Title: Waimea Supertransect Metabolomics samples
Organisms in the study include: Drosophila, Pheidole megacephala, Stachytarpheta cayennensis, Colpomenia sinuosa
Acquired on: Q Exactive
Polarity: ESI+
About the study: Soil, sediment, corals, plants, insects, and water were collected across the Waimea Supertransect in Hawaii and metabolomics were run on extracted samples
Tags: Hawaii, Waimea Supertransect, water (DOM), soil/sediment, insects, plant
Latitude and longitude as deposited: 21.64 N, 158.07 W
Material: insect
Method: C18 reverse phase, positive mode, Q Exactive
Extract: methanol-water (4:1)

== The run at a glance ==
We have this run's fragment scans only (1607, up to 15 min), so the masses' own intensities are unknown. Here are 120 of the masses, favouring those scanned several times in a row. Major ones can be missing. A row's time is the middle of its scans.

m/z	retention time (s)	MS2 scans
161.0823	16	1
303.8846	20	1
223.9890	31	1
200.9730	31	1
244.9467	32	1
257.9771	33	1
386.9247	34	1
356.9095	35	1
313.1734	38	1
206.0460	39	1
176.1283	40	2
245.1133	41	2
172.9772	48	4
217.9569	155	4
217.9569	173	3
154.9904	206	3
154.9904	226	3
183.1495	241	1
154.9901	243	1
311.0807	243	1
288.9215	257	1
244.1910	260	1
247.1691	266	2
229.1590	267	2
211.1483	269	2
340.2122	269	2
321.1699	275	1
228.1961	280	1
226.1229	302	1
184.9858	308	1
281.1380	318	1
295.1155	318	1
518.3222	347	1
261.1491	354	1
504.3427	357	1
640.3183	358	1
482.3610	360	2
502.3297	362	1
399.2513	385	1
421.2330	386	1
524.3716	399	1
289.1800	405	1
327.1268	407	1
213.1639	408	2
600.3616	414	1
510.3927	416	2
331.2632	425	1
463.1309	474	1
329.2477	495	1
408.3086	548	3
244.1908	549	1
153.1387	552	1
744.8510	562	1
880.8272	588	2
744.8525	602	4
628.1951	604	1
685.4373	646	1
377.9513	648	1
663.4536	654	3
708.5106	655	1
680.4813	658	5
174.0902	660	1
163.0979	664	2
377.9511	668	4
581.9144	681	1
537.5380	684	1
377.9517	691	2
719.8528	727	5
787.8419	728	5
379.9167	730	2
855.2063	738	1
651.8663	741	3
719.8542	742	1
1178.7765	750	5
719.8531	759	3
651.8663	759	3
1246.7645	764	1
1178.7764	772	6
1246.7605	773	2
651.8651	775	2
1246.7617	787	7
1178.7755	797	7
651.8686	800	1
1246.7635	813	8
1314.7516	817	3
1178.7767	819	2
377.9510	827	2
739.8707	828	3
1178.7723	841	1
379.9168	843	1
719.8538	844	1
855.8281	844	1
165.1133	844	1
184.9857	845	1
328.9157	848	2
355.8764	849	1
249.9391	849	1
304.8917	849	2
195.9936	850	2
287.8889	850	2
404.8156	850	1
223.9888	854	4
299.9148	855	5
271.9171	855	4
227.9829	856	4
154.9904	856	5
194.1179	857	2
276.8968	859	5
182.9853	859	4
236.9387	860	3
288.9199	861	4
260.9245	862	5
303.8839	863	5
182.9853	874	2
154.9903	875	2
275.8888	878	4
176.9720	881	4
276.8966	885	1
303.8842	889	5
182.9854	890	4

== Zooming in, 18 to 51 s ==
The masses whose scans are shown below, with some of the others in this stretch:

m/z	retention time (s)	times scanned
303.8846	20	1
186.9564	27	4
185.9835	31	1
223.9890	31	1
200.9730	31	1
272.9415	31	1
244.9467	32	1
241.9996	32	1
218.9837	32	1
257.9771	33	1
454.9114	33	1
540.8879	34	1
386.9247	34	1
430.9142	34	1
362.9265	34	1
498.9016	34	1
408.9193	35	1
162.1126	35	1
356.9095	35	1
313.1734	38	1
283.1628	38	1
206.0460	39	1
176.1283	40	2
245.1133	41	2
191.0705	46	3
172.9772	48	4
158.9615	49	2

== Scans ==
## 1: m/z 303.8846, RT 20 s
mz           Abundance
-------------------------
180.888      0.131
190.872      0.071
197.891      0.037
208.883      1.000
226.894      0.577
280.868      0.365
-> Likely inorganic or metal-containing ion.

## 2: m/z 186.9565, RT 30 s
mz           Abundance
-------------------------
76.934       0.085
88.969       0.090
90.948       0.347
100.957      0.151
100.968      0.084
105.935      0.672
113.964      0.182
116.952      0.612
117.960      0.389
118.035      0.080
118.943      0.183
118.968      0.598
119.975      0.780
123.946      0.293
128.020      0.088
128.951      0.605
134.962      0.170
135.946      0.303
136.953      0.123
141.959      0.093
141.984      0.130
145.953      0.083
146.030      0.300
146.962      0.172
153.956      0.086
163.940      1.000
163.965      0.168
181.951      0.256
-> Likely inorganic or metal-containing ion.

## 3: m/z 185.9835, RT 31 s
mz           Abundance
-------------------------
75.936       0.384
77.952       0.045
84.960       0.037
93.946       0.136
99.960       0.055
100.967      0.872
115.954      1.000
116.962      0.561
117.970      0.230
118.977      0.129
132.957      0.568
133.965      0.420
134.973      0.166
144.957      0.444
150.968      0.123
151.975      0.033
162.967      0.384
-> Likely inorganic or metal-containing ion.

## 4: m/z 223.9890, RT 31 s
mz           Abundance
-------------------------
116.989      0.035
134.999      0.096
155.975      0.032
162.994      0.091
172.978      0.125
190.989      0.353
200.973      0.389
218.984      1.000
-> Likely metal adduct ion.

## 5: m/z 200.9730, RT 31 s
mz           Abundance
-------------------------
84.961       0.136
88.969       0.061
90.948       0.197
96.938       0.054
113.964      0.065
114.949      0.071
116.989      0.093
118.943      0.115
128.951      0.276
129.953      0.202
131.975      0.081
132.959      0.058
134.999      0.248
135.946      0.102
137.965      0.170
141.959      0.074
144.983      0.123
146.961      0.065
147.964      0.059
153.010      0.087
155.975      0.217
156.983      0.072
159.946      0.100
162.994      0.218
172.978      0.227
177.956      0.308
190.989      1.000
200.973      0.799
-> Likely inorganic or metal-containing ion.

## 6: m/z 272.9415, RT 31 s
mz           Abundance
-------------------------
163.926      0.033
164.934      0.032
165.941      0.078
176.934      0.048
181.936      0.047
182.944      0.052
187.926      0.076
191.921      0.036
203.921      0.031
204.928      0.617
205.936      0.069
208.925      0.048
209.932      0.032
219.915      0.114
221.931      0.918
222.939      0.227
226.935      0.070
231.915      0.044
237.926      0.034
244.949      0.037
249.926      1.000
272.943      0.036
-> Likely inorganic or metal-containing ion.

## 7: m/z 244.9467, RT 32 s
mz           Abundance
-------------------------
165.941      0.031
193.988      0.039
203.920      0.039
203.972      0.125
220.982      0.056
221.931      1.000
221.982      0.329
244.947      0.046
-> Likely inorganic or metal-containing ion.

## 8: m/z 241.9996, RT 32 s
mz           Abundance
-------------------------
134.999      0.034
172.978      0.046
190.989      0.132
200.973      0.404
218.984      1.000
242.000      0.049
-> Likely inorganic or metal-containing ion.

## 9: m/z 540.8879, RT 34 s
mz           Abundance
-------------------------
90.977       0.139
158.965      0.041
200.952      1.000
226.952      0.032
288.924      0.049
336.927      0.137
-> Likely inorganic or metal-containing ion.

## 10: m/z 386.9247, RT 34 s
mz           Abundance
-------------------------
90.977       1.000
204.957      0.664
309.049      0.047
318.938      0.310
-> Likely inorganic or metal-containing ion.

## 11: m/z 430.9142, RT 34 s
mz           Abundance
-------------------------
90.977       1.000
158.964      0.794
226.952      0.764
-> Likely salt cluster ion.

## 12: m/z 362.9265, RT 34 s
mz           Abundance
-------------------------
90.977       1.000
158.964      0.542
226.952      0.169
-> Likely salt cluster ion.

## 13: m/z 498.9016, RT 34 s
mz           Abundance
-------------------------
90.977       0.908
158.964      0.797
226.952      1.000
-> Likely salt cluster ion.

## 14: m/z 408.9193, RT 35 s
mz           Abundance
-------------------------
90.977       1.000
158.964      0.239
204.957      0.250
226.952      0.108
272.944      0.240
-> Likely inorganic or metal-containing ion.

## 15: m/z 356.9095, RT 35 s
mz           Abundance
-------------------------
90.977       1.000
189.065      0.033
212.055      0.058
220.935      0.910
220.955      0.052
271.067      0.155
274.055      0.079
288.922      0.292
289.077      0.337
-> Likely inorganic or metal-containing ion. A better scan would help confirm this.

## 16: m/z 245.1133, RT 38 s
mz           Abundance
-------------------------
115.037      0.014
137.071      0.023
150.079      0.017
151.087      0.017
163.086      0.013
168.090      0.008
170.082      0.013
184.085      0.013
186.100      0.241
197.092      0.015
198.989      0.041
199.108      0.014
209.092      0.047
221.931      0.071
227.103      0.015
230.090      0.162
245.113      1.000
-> Likely Palythine, COC1=C(NCC(=O)O)CC(O)(CO)CC1=N (C10H16N2O5, [M+H]+).
Assigned peaks:
- 137.071: C7H9N2O+
- 151.087: C8H11N2O+
- 163.086: C9H11N2O+
- 170.082: C8H12NO3+ (*C1=C(OC)C(=N)CC(O)(CO)C1)
- 197.092: C9H13N2O3+
- 199.108: C9H15N2O3+
- 227.103: C10H15N2O4+
- 230.090: C9H14N2O5+•
- 245.113: C10H17N2O5+ precursor
Candidates for C10H16N2O5 [M+H]+, with the chance of each:
- 0.78 Palythine, COC1=C(NCC(=O)O)CC(O)(CO)CC1=N
- 0.22 other

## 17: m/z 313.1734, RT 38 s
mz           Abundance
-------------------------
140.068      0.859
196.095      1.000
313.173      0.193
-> Ion formula probably C13H26N2NaO5+. Another ion of the same compound would help confirm this.
Assigned peaks:
- 140.068: C5H11NNaO2+
- 196.095: C8H15NNaO3+
- 313.173: C13H26N2NaO5+ precursor

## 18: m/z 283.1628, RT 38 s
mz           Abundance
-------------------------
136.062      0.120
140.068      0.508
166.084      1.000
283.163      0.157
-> Ion formula probably C12H24N2NaO4+. A better scan would help confirm this.
Assigned peaks:
- 136.062: C4H10NO4+
- 140.068: C5H11NNaO2+
- 166.084: C7H13NNaO2+
- 283.163: C12H24N2NaO4+ precursor

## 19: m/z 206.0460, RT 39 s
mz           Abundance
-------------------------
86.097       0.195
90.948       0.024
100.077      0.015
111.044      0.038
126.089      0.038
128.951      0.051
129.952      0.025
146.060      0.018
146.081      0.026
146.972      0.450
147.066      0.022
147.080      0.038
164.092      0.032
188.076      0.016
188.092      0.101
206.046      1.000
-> Likely choline sulfate, C[N+](C)(C)CCOS(=O)(=O)[O-] (C5H13NO4S, [M+Na]+). Likely class: Organic sulfuric acids and derivatives. A better scan would help confirm this.
Assigned peaks:
- 86.097: C5H12N+
- 126.089: C5H13NNaO+ (*OCC[N+](C)(C)C)
- 146.972: C2H4NaO4S+
- 206.046: C5H13NNaO4S+ precursor
Candidates for C5H13NO4S [M+Na]+, with the chance of each:
- 0.76 choline sulfate, C[N+](C)(C)CCOS(=O)(=O)[O-]
- 0.24 other

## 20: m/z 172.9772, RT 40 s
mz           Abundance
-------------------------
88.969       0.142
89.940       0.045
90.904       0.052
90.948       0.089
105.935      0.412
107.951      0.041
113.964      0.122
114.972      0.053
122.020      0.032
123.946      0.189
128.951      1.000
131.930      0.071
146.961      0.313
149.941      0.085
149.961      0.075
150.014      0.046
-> Likely inorganic or metal-containing ion.

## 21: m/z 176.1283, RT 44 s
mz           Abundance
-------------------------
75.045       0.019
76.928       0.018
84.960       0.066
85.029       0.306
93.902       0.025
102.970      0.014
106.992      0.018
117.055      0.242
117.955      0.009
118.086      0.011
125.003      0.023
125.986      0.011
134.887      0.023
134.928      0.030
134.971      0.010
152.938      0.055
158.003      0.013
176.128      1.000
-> Composition C8H18NO3+; not identified further. A better scan would help confirm this.
Assigned peaks:
- 75.045: C3H7O2+
- 85.029: C4H5O2+
- 117.055: C5H9O3+
- 176.128: C8H18NO3+ precursor

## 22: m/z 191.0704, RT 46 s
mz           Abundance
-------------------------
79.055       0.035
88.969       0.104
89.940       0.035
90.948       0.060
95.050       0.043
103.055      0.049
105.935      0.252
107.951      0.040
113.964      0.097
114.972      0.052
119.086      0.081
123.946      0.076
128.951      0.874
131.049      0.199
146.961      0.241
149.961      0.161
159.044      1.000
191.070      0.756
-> Composition C11H11O3+; not identified further.

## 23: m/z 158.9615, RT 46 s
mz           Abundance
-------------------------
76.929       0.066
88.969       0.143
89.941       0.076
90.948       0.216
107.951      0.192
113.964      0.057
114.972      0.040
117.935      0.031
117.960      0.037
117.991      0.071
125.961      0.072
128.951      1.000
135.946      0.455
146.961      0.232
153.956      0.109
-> Likely salt cluster ion.

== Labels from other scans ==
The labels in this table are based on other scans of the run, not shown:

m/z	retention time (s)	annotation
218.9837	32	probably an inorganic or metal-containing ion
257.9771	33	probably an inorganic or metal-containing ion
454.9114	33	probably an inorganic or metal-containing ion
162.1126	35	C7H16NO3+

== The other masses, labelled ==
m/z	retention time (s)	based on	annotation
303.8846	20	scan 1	probably an inorganic or metal-containing ion
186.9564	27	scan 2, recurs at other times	probably an inorganic or metal-containing ion (perhaps background, or a peak's tail)
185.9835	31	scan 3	probably an inorganic or metal-containing ion
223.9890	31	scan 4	probably a metal adduct ion
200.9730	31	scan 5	probably an inorganic or metal-containing ion
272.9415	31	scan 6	probably an inorganic or metal-containing ion
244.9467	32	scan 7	probably an inorganic or metal-containing ion
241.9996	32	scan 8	probably an inorganic or metal-containing ion
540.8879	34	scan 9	probably an inorganic or metal-containing ion
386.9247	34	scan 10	probably an inorganic or metal-containing ion
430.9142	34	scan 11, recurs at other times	probably a salt cluster ion (perhaps background, or a peak's tail)
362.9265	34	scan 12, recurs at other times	probably a salt cluster ion (perhaps background, or a peak's tail)
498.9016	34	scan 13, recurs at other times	probably a salt cluster ion (perhaps background, or a peak's tail)
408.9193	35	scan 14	probably an inorganic or metal-containing ion
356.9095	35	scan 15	probably an inorganic or metal-containing ion
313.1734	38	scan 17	tentatively C13H26N2NaO5+
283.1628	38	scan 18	tentatively C12H24N2NaO4+
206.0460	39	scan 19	likely choline sulfate, C5H13NO4S [M+Na]+
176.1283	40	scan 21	probably C8H18NO3+
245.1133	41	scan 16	likely Palythine, C10H16N2O5 [M+H]+
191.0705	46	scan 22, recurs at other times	probably C11H11O3+ (perhaps background, or a peak's tail)
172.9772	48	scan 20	probably an inorganic or metal-containing ion
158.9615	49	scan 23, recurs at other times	probably a salt cluster ion (perhaps background, or a peak's tail)